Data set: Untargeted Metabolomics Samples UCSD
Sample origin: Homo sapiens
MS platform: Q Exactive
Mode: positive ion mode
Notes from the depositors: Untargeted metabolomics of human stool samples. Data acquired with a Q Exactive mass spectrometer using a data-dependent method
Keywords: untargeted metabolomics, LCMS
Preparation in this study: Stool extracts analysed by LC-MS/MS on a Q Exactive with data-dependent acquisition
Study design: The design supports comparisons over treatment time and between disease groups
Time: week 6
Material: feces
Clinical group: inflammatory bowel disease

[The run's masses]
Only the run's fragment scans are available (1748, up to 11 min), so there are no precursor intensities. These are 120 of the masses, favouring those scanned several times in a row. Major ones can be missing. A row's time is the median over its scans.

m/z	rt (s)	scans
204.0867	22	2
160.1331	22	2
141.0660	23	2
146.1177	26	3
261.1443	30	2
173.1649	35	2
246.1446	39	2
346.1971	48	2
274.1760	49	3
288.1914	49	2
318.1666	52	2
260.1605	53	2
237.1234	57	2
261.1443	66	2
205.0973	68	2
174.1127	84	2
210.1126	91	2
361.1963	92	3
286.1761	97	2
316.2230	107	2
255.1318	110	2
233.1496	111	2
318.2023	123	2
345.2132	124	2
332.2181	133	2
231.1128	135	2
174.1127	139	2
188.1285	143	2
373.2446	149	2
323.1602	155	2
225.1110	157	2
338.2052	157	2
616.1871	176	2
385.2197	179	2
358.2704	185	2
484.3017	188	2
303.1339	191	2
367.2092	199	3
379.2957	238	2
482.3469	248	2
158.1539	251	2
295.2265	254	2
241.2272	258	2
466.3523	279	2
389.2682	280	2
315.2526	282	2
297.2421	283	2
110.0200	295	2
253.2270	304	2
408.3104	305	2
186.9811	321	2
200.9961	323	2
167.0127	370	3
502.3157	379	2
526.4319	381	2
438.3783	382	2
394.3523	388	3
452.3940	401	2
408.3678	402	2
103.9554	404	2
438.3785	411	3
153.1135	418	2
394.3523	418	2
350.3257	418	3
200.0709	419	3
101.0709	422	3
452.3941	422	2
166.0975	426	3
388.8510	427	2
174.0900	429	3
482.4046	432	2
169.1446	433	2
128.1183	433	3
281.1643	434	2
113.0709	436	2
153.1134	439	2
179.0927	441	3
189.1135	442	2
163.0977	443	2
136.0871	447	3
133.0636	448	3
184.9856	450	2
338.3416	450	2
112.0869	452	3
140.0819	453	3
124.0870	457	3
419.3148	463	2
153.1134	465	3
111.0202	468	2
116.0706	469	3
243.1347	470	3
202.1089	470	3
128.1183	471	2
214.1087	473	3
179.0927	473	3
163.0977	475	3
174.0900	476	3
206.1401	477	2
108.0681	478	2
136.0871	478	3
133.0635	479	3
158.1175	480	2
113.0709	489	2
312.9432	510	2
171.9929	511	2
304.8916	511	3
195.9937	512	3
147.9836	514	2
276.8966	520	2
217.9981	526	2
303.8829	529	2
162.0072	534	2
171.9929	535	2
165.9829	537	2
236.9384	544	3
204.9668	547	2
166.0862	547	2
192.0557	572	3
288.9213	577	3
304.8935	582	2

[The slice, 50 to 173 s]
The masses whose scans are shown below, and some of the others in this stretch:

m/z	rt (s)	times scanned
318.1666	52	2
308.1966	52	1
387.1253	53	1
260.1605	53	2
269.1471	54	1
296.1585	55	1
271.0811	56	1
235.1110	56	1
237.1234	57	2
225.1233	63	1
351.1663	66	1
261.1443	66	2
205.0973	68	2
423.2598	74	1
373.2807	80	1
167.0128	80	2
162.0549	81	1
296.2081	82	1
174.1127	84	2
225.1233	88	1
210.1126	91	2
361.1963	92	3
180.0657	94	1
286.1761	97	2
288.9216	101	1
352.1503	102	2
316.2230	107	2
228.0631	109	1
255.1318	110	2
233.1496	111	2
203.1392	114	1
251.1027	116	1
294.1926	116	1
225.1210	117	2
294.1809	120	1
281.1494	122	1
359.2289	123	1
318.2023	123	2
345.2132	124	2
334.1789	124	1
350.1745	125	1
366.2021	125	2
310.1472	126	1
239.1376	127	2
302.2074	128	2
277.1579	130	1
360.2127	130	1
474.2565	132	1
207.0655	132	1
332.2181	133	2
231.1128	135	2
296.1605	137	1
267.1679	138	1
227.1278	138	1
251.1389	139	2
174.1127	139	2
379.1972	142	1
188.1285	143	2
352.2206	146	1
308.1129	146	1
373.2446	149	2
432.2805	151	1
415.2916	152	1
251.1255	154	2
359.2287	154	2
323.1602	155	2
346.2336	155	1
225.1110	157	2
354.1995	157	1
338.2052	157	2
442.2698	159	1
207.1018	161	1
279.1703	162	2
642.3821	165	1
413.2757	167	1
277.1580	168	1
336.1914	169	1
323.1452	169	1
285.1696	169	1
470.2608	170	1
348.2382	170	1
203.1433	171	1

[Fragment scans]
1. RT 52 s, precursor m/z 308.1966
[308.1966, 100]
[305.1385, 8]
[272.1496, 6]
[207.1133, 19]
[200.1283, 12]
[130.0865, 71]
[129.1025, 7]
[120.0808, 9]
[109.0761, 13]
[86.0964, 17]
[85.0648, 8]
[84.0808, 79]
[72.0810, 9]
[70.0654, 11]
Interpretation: Tentative composition C16H26N3O3+. Confidence 0.82.
Peaks: 70.0654 C4H8N+ | 72.0810 C4H10N+ | 84.0808 C5H10N+ | 85.0648 C5H9O+ | 86.0964 C5H12N+ | 109.0761 C6H9N2+ | 120.0808 C8H10N+ | 129.1025 C6H13N2O+ | 130.0865 C6H12NO2+ | 200.1283 C10H18NO3+ | 207.1133 C11H15N2O2+ | 308.1966 precursor

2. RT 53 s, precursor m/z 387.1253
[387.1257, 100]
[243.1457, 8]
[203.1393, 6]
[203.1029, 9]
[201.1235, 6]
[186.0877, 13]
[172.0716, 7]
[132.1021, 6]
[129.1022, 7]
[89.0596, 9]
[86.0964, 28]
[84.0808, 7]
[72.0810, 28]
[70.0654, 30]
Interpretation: Fragments with one fitting formula: 172.0716 C6H10N3O3+, 132.1021 C6H14NO2+, 129.1022 C6H13N2O+, 89.0596 C4H9O2+, 86.0964 C5H12N+, 84.0808 C5H10N+, 72.0810 C4H10N+, 70.0654 C4H8N+. Formula candidates: C13H19N6O8+, score 0.21. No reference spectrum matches.

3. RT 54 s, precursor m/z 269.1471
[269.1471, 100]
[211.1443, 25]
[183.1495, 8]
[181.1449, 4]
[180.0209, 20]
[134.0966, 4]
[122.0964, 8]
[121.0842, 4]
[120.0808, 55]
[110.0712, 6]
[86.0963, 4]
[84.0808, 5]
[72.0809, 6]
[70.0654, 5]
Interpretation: Likely formula C11H22N2O4 ([M+Na]+, ion C11H22N2NaO4+). This ion alone may not settle the call. Confidence 0.91.
Peaks: 70.0654 C4H8N+ | 72.0809 C4H10N+ | 84.0808 C5H10N+ | 86.0963 C5H12N+ | 120.0808 C8H10N+ | 122.0964 C8H12N+ | 134.0966 C9H12N+ | 183.1495 C10H19N2O+ (CH3NaO3 lost) | 211.1443 C11H19N2O2+ | 269.1471 precursor

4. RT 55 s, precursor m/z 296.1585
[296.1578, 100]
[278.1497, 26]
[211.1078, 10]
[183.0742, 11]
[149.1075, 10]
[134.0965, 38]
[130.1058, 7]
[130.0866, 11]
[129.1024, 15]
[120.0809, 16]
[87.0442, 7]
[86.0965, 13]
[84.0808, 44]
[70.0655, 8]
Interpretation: Likely formula C12H23N3O4 ([M+Na]+, ion C12H23N3NaO4+). This scan alone may not settle the call. Confidence 0.83.
Peaks: 70.0655 C4H8N+ | 84.0808 C5H10N+ | 86.0965 C5H12N+ | 87.0442 C4H7O2+ | 120.0809 C8H10N+ | 129.1024 C6H13N2O+ | 130.0866 C6H12NO2+ | 134.0965 C9H12N+ | 149.1075 C9H13N2+ | 183.0742 C6H12N2NaO3+ | 211.1078 C10H15N2O3+ | 296.1578 precursor

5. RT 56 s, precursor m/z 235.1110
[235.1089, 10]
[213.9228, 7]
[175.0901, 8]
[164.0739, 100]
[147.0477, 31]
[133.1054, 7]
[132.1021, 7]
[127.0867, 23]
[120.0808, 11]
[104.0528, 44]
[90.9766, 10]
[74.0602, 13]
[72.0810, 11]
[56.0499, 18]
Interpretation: Likely formula C9H18N2O3S ([M+H]+, ion C9H19N2O3S+). Confidence 0.98. Class: Carboxylic acids and derivatives.
Chance of each structure for C9H18N2O3S [M+H]+: COC(=O)C(CCSC)NC(=O)C(C)N (in silico): 0.12 | none of these: 0.88
Peaks: 56.0499 C3H6N+ | 72.0810 C4H10N+ | 74.0602 C3H8NO+ | 104.0528 C4H10NS+ | 120.0808 C8H10N+ | 127.0867 C6H11N2O+ | 132.1021 C6H14NO2+ | 133.1054 C7H17S+ | 147.0477 C6H11O2S+ (C3H8N2O lost) | 164.0739 C6H14NO2S+ (C3H5NO lost) | 175.0901 C7H15N2OS+ (C2H4O2 lost) | 235.1089 precursor

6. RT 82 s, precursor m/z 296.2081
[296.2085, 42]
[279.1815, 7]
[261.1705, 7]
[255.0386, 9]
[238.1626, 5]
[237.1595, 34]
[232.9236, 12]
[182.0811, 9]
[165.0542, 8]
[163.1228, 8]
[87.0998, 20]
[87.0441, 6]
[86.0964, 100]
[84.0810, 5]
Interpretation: Formula candidates: C14H26N5O2+, score 0.52. If right, neutral C14H25N5O2, [M+H]+. If C14H26N5O2+: assigned ions: 279.1815 C14H23N4O2+, 261.1705 C14H21N4O+, 237.1595 C13H21N2O2+, 163.1228 C10H15N2+, 87.0441 C4H7O2+, 86.0964 C5H12N+, 84.0810 C5H10N+. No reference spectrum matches.

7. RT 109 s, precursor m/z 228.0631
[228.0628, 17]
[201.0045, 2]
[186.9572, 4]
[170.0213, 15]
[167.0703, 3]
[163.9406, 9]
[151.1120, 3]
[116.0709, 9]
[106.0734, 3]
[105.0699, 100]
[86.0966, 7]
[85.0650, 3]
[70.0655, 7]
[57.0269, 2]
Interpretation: Likely formula C8H15NO4 ([M+K]+, ion C8H15KNO4+). This ion alone may not settle the call. Confidence 0.73.
Peaks: 70.0655 C4H8N+ | 86.0966 C5H12N+ | 105.0699 C8H9+ | 116.0709 C5H10NO2+ | 170.0213 C5H9KNO3+ (C3H6O lost) | 228.0628 precursor

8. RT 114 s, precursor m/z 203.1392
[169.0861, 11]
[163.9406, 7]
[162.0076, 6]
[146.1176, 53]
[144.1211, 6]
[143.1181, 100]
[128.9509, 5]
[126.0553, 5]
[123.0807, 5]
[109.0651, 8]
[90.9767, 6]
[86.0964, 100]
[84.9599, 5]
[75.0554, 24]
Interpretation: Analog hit: Gly-Leu | CC(C)CC(NC(=O)CN)C(=O)O | [M+H]+ | delta +14.0157 | +CH2. That gives C9H18N2O3 ([M+H]+). The formula is firmer than the structure.
Peaks: 75.0554 C2H7N2O+ | 86.0964 C5H12N+ | 109.0651 C7H9O+ | 123.0807 C8H11O+ | 143.1181 C7H15N2O+ (C2H4O2 lost) | 146.1176 C7H16NO2+ (C2H3NO lost)

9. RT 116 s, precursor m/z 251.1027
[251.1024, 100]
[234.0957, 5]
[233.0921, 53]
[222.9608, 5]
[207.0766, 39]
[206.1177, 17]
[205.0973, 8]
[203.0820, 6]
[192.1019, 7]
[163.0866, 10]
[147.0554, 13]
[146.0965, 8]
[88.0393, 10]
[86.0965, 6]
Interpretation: The ion is C12H15N2O4+. Confidence 0.99.
Peaks: 88.0393 C3H6NO2+ | 146.0965 C10H12N+ | 147.0554 C8H7N2O+ | 163.0866 C9H11N2O+ (C3H4O3 lost) | 192.1019 C11H14NO2+ (CHNO2 lost) | 203.0820 C11H11N2O2+ (CH4O2 lost) | 205.0973 C11H13N2O2+ (CH2O2 lost) | 207.0766 C10H11N2O3+ (C2H4O lost) | 233.0921 C12H13N2O3+ (H2O lost) | 251.1024 precursor

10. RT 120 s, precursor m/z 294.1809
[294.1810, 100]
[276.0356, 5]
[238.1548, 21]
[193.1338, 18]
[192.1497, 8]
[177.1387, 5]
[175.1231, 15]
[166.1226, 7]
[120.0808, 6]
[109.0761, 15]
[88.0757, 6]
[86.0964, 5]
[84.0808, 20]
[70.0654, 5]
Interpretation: Tentative composition C15H24N3O3+. Confidence 0.80.
Peaks: 70.0654 C4H8N+ | 84.0808 C5H10N+ | 86.0964 C5H12N+ | 88.0757 C4H10NO+ | 109.0761 C6H9N2+ | 120.0808 C8H10N+ | 166.1226 C10H16NO+ | 175.1231 C11H15N2+ | 177.1387 C11H17N2+ | 192.1497 C11H18N3+ | 193.1338 C11H17N2O+ | 238.1548 C12H20N3O2+ (C3H4O lost) | 294.1810 precursor

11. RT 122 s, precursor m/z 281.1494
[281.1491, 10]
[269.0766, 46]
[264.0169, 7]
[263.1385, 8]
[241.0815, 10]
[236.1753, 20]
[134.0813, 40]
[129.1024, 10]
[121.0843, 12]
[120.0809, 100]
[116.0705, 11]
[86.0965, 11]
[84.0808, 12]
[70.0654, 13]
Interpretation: Likely formula C14H20N2O4 ([M+H]+, ion C14H21N2O4+). Confidence 0.94.
Chance of each structure for C14H20N2O4 [M+H]+: COC(=O)C(NC(=O)C(N)Cc1ccccc1)C(C)O (in silico): 0.21 | none of these: 0.79
Peaks: 70.0654 C4H8N+ | 84.0808 C5H10N+ | 86.0965 C5H12N+ | 116.0705 C5H10NO2+ | 120.0809 C8H10N+ | 129.1024 C6H13N2O+ | 134.0813 C5H12NO3+ | 263.1385 C14H19N2O3+ (H2O lost) | 281.1491 precursor

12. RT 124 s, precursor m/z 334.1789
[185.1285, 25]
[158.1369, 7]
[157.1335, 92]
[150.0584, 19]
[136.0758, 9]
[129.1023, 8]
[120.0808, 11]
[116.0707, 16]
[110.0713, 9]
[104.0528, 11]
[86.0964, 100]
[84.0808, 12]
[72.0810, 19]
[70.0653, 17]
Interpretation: Likely formula C14H27N3O4S ([M+H]+, ion C14H28N3O4S+). Confidence 0.97.
Peaks: 70.0653 C4H8N+ | 72.0810 C4H10N+ | 84.0808 C5H10N+ | 86.0964 C5H12N+ | 104.0528 C4H10NS+ | 110.0713 C5H8N3+ | 116.0707 C5H10NO2+ | 120.0808 C8H10N+ | 129.1023 C6H13N2O+ | 136.0758 C8H10NO+ | 150.0584 C5H12NO2S+ | 157.1335 C8H17N2O+ | 185.1285 C9H17N2O2+

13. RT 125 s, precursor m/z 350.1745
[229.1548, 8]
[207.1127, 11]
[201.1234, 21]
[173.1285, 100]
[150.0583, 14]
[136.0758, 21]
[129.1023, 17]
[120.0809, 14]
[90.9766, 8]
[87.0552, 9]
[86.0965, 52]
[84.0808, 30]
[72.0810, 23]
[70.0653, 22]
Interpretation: Likely formula C14H27N3O5S ([M+H]+, ion C14H28N3O5S+). Confidence 0.96.
Peaks: 70.0653 C4H8N+ | 72.0810 C4H10N+ | 84.0808 C5H10N+ | 86.0965 C5H12N+ | 87.0552 C3H7N2O+ | 120.0809 C8H10N+ | 129.1023 C6H13N2O+ | 136.0758 C8H10NO+ | 150.0583 C5H12NO2S+ | 173.1285 C8H17N2O2+ | 201.1234 C9H17N2O3+ | 207.1127 C11H15N2O2+ | 229.1548 C11H21N2O3+

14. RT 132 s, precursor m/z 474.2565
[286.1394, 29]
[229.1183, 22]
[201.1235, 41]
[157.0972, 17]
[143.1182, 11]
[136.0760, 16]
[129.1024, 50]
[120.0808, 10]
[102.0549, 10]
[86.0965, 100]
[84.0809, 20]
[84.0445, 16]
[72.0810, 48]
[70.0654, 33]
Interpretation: Tentative composition C20H36N5O8+. Confidence 0.50.
Peaks: 70.0654 C4H8N+ | 72.0810 C4H10N+ | 84.0445 C4H6NO+ | 84.0809 C5H10N+ | 86.0965 C5H12N+ | 102.0549 C4H8NO2+ | 120.0808 C8H10N+ | 129.1024 C6H13N2O+ | 136.0760 C8H10NO+ | 143.1182 C7H15N2O+ | 157.0972 C7H13N2O2+ | 201.1235 C9H17N2O3+ | 229.1183 C10H17N2O4+ | 286.1394 C12H20N3O5+

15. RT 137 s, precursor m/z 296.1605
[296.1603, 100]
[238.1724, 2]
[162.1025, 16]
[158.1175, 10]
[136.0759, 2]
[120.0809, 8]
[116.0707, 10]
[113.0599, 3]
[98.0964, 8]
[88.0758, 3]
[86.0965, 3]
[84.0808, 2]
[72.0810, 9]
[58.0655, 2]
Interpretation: Likely formula C14H21N3O4 ([M+H]+, ion C14H22N3O4+). This scan alone may not settle the call. Confidence 0.76.
Chance of each structure: NCCCC(NC(=O)C(N)Cc1ccc(O)cc1)C(=O)O as [M+H]+ (in silico): 0.11 | tyrosyl-proline, NC(Cc1ccc(O)cc1)C(=O)N1CCCC1C(=O)O as [M+NH4]+: 0.03 | none of these: 0.86
Peaks: 58.0655 C3H8N+ | 72.0810 C4H10N+ | 84.0808 C5H10N+ | 86.0965 C5H12N+ | 88.0758 C4H10NO+ | 98.0964 C6H12N+ | 113.0599 C6H9O2+ | 116.0707 C5H10NO2+ | 120.0809 C8H10N+ | 136.0759 C8H10NO+ | 158.1175 C8H16NO2+ | 162.1025 C9H12N3+ | 296.1603 precursor

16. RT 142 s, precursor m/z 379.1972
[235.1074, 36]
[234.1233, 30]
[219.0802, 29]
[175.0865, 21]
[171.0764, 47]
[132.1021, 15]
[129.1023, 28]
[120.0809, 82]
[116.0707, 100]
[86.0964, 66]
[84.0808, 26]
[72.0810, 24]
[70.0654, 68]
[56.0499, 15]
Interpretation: Tentative composition C18H27N4O5+. This scan alone may not settle the call. Confidence 0.59.
Peaks: 56.0499 C3H6N+ | 70.0654 C4H8N+ | 72.0810 C4H10N+ | 84.0808 C5H10N+ | 86.0964 C5H12N+ | 116.0707 C5H10NO2+ | 120.0809 C8H10N+ | 129.1023 C6H13N2O+ | 132.1021 C6H14NO2+ | 171.0764 C7H11N2O3+ | 175.0865 C10H11N2O+ | 219.0802 C16H11O+ | 234.1233 C12H16N3O2+ | 235.1074 C12H15N2O3+

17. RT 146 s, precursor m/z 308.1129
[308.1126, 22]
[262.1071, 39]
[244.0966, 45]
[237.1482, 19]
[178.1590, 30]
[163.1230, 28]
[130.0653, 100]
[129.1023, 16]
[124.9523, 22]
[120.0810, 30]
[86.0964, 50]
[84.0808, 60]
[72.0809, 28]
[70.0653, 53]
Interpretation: Tentative composition C15H18NO6+. Confidence 0.78.
Peaks: 70.0653 C4H8N+ | 72.0809 C4H10N+ | 84.0808 C5H10N+ | 86.0964 C5H12N+ | 120.0810 C8H10N+ | 130.0653 C9H8N+ | 244.0966 C14H14NO3+ (CH2O2 + H2O lost) | 262.1071 C14H16NO4+ (CH2O2 lost) | 308.1126 precursor

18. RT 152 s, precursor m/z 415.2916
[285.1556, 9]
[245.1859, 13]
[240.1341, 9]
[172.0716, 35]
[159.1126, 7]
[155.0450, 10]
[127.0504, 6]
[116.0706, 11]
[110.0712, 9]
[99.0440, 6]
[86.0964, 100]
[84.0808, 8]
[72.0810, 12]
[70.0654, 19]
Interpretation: Tentative composition C20H39N4O5+. Confidence 0.55.
Peaks: 70.0654 C4H8N+ | 72.0810 C4H10N+ | 84.0808 C5H10N+ | 86.0964 C5H12N+ | 99.0440 C5H7O2+ | 110.0712 C5H8N3+ | 116.0706 C5H10NO2+ | 127.0504 C5H7N2O2+ | 155.0450 C6H7N2O3+ | 159.1126 C7H15N2O2+ | 172.0716 C6H10N3O3+ | 240.1341 C11H18N3O3+ | 245.1859 C12H25N2O3+ | 285.1556 C12H21N4O4+

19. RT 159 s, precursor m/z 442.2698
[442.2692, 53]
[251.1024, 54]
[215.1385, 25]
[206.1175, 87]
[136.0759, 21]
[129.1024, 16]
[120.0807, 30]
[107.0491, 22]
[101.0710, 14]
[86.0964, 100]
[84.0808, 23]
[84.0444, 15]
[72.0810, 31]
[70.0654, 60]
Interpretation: Likely formula C25H35N3O4 ([M+H]+, ion C25H36N3O4+). Confidence 0.77.
Chance of each structure for C25H35N3O4 [M+H]+: NCCCCN(CCCNC(=O)CCc1ccc(O)cc1)C(=O)CCc1ccc(O)cc1 (in silico): 0.09 | O=C(CCc1ccc(O)cc1)NCCCCNCCCNC(=O)CCc1ccc(O)cc1 (in silico): 0.05 | none of these: 0.86
Peaks: 70.0654 C4H8N+ | 72.0810 C4H10N+ | 84.0444 C4H6NO+ | 84.0808 C5H10N+ | 86.0964 C5H12N+ | 101.0710 C4H9N2O+ | 107.0491 C7H7O+ | 120.0807 C8H10N+ | 129.1024 C6H13N2O+ | 136.0759 C8H10NO+ | 206.1175 C12H16NO2+ | 215.1385 C10H19N2O3+ | 251.1024 C12H15N2O4+ | 442.2692 precursor

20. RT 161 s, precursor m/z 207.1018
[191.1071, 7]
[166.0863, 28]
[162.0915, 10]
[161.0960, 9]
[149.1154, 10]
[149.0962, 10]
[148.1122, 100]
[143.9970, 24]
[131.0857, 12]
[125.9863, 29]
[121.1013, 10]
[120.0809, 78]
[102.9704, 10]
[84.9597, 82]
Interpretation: Losses from the precursor: C3H2O3 to 121.1013. Fragments with one fitting formula: 149.0962 C10H13O+, 131.0857 C10H11+, 121.1013 C9H13+. No confident formula. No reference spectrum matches.

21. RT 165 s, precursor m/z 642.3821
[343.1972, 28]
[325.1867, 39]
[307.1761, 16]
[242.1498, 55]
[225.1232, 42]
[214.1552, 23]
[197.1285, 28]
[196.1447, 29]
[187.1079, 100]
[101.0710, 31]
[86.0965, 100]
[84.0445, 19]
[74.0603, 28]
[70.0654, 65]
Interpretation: Likely formula C29H51N7O9 ([M+H]+, ion C29H52N7O9+). Confidence 0.98.
Peaks: 70.0654 C4H8N+ | 74.0603 C3H8NO+ | 84.0445 C4H6NO+ | 86.0965 C5H12N+ | 101.0710 C4H9N2O+ | 187.1079 C8H15N2O3+ | 196.1447 C10H18N3O+ | 197.1285 C10H17N2O2+ | 214.1552 C10H20N3O2+ | 225.1232 C11H17N2O3+ | 242.1498 C11H20N3O3+

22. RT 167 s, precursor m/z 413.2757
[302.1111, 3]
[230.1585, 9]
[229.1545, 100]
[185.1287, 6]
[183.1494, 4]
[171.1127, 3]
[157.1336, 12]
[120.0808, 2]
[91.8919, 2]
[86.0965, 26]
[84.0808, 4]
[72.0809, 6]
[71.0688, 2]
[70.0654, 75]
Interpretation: Likely formula C20H36N4O5 ([M+H]+, ion C20H37N4O5+). Confidence 0.97.
Peaks: 70.0654 C4H8N+ | 72.0809 C4H10N+ | 84.0808 C5H10N+ | 86.0965 C5H12N+ | 157.1336 C8H17N2O+ | 185.1287 C9H17N2O2+ | 229.1545 C11H21N2O3+

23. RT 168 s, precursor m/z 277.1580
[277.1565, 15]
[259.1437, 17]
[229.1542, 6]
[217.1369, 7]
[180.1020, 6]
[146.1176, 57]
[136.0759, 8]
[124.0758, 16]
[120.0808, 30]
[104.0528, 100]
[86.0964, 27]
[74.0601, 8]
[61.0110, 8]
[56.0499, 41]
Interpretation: Likely formula C12H24N2O3S ([M+H]+, ion C12H25N2O3S+). Confidence 0.95.
Chance of each structure for C12H24N2O3S [M+H]+: COC(=O)C(CC(C)C)NC(=O)C(N)CCSC (in silico): 0.18 | none of these: 0.82
Peaks: 56.0499 C3H6N+ | 61.0110 C2H5S+ | 74.0601 C3H8NO+ | 86.0964 C5H12N+ | 104.0528 C4H10NS+ | 120.0808 C8H10N+ | 124.0758 C7H10NO+ | 136.0759 C8H10NO+ | 146.1176 C7H16NO2+ | 180.1020 C10H14NO2+ | 217.1369 C10H21N2OS+ (C2H4O2 lost) | 229.1542 C11H21N2O3+ (CH4S lost) | 277.1565 precursor

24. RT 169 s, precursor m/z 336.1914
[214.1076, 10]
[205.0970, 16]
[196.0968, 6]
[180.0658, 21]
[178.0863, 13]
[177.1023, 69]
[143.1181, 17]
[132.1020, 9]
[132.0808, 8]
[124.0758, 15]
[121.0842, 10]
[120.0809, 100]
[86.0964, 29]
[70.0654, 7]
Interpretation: Likely formula C17H25N3O4 ([M+H]+, ion C17H26N3O4+). Confidence 0.97.
Chance of each structure for C17H25N3O4 [M+H]+: Gly-Phe-Ile, CCC(C)C(NC(=O)C(Cc1ccccc1)NC(=O)CN)C(=O)O: 0.14 | Gly-Phe-Leu, CC(C)CC(NC(=O)C(Cc1ccccc1)NC(=O)CN)C(=O)O: 0.13 | Phe-Gly-Leu, CC(C)CC(NC(=O)CNC(=O)C(N)Cc1ccccc1)C(=O)O: 0.04 | Phe-Gly-Ile, CCC(C)C(NC(=O)CNC(=O)C(N)Cc1ccccc1)C(=O)O: 0.03 | none of these: 0.66
Peaks: 70.0654 C4H8N+ | 86.0964 C5H12N+ | 120.0809 C8H10N+ | 124.0758 C7H10NO+ | 132.0808 C9H10N+ | 132.1020 C6H14NO2+ | 143.1181 C7H15N2O+ | 177.1023 C10H13N2O+ | 178.0863 C10H12NO2+ | 180.0658 C9H10NO3+ | 196.0968 C10H14NO3+ | 205.0970 C11H13N2O2+ | 214.1076 C10H16NO4+

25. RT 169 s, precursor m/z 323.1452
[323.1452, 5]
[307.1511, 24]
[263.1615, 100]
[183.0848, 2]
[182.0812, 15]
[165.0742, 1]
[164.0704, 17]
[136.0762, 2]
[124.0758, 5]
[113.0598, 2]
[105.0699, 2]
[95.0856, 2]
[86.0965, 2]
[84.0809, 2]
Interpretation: Formula candidates: C13H27N2O3S2+, score 0.17. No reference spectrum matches.

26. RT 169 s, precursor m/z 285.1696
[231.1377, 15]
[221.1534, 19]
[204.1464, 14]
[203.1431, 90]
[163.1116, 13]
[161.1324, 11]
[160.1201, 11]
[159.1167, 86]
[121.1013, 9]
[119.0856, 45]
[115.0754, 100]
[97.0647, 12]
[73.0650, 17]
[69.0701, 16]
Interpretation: The ion is C15H25O5+. Confidence 0.99.
Peaks: 69.0701 C5H9+ | 73.0650 C4H9O+ | 97.0647 C6H9O+ | 115.0754 C6H11O2+ | 119.0856 C9H11+ | 121.1013 C9H13+ | 159.1167 C12H15+ | 161.1324 C12H17+ | 163.1116 C11H15O+ | 203.1431 C14H19O+ | 221.1534 C14H21O2+ (CH2O2 + H2O lost) | 231.1377 C15H19O2+ (3 H2O lost)

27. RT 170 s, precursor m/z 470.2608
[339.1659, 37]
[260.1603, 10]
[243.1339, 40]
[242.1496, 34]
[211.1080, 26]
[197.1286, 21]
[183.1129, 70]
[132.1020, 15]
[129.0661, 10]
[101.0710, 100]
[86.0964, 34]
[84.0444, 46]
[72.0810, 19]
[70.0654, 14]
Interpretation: Likely formula C21H35N5O7 ([M+H]+, ion C21H36N5O7+). Confidence 0.96. Class: Polypeptides.
Peaks: 70.0654 C4H8N+ | 72.0810 C4H10N+ | 84.0444 C4H6NO+ | 86.0964 C5H12N+ | 101.0710 C4H9N2O+ | 129.0661 C5H9N2O2+ | 132.1020 C6H14NO2+ | 183.1129 C9H15N2O2+ | 197.1286 C10H17N2O2+ | 211.1080 C10H15N2O3+ | 242.1496 C11H20N3O3+ | 243.1339 C11H19N2O4+ | 260.1603 C11H22N3O4+ | 339.1659 C15H23N4O5+

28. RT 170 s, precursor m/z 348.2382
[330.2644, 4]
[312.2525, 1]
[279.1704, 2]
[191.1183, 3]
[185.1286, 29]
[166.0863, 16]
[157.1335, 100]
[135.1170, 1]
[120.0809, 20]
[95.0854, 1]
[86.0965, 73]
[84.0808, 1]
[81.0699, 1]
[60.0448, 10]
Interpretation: Tentative composition C17H34NO6+. This ion alone may not settle the call. Much of the strong signal is not assigned to this ion.

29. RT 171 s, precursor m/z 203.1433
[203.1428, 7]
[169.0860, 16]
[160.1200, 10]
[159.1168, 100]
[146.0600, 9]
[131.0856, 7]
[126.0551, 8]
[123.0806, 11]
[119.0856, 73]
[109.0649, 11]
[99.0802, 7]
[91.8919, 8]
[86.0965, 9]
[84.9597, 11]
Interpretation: The ion is C14H19O+. This scan alone may not settle the call. Confidence 0.97.
Peaks: 99.0802 C6H11O+ | 109.0649 C7H9O+ (C7H10 lost) | 119.0856 C9H11+ (C5H8O lost) | 123.0806 C8H11O+ (C6H8 lost) | 131.0856 C10H11+ (C4H8O lost) | 159.1168 C12H15+ (C2H4O lost) | 203.1428 precursor

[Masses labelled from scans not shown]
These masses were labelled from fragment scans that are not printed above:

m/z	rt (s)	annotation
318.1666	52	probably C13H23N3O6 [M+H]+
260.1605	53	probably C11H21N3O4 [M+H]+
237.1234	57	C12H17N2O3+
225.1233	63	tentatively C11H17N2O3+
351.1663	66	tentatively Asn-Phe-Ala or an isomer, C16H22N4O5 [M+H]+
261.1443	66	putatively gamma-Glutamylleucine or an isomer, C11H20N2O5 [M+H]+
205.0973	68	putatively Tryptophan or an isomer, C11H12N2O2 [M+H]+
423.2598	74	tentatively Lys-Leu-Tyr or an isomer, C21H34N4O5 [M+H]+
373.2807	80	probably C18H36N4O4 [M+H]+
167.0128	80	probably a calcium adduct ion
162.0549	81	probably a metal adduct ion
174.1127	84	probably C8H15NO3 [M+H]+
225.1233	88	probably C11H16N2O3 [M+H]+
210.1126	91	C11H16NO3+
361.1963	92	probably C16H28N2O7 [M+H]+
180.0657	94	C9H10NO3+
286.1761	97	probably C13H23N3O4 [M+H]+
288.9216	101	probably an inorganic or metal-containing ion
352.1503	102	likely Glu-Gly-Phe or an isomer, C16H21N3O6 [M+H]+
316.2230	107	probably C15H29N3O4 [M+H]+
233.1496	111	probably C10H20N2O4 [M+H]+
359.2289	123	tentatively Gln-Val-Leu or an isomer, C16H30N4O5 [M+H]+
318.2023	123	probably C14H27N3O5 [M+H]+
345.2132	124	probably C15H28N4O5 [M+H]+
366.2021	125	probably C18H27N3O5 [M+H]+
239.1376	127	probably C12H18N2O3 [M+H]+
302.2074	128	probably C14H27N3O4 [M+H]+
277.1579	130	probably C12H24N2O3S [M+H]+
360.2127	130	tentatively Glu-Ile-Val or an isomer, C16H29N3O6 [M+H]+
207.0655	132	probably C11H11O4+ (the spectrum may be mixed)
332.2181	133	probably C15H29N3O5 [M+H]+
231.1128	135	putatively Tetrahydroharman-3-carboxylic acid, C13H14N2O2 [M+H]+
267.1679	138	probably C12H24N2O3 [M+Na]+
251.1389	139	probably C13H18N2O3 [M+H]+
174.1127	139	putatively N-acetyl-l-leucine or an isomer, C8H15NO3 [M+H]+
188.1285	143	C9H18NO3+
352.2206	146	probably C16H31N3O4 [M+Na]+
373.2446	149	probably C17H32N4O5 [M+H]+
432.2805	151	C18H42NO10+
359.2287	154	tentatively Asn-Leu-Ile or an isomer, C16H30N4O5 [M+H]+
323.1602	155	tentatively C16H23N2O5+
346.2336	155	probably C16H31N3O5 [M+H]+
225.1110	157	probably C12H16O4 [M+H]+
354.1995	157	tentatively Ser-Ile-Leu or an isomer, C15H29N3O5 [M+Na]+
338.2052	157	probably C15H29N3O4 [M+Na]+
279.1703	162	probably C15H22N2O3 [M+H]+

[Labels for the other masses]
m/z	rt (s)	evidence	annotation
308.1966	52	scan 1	tentatively C16H26N3O3+
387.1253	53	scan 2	unknown
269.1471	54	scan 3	probably C11H22N2O4 [M+Na]+
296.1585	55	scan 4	probably C12H23N3O4 [M+Na]+
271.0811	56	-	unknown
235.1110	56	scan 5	probably C9H18N2O3S [M+H]+
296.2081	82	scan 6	unknown
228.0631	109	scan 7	probably C8H15NO4 [M+K]+
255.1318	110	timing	probably [M+Na]+ of the molecule that gives 233.1496 (C10H20N2O4)
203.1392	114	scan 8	probably C9H18N2O3 [M+H]+
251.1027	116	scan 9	C12H15N2O4+
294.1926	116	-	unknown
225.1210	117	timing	probably [M+Na]+ of the molecule that gives 203.1392 (C9H18N2O3)
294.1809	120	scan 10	tentatively C15H24N3O3+
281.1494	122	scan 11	probably C14H20N2O4 [M+H]+
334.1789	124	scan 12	probably C14H27N3O4S [M+H]+
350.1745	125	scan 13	probably C14H27N3O5S [M+H]+
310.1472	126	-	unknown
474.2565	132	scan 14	tentatively C20H36N5O8+
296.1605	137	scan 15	probably C14H21N3O4 [M+H]+
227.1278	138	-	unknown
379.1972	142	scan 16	tentatively C18H27N4O5+
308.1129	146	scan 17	tentatively C15H18NO6+
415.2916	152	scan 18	tentatively C20H39N4O5+
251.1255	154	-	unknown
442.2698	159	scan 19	probably C25H35N3O4 [M+H]+
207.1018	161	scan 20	unknown
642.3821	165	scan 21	probably C29H51N7O9 [M+H]+
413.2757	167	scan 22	probably C20H36N4O5 [M+H]+
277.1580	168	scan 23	probably C12H24N2O3S [M+H]+
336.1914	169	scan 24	probably C17H25N3O4 [M+H]+
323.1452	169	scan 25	unknown
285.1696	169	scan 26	C15H25O5+
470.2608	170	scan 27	probably C21H35N5O7 [M+H]+
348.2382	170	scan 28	tentatively C17H34NO6+ (the spectrum may be mixed)
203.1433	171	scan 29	probably C14H19O+

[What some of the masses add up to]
- At 111 s, 2 masses probably come from one molecule, C10H20N2O4: 233.1496 [M+H]+ and 255.1318 [M+Na]+.
- At 114 s, 2 masses probably come from one molecule, C9H18N2O3: 203.1392 [M+H]+ and 225.1210 [M+Na]+.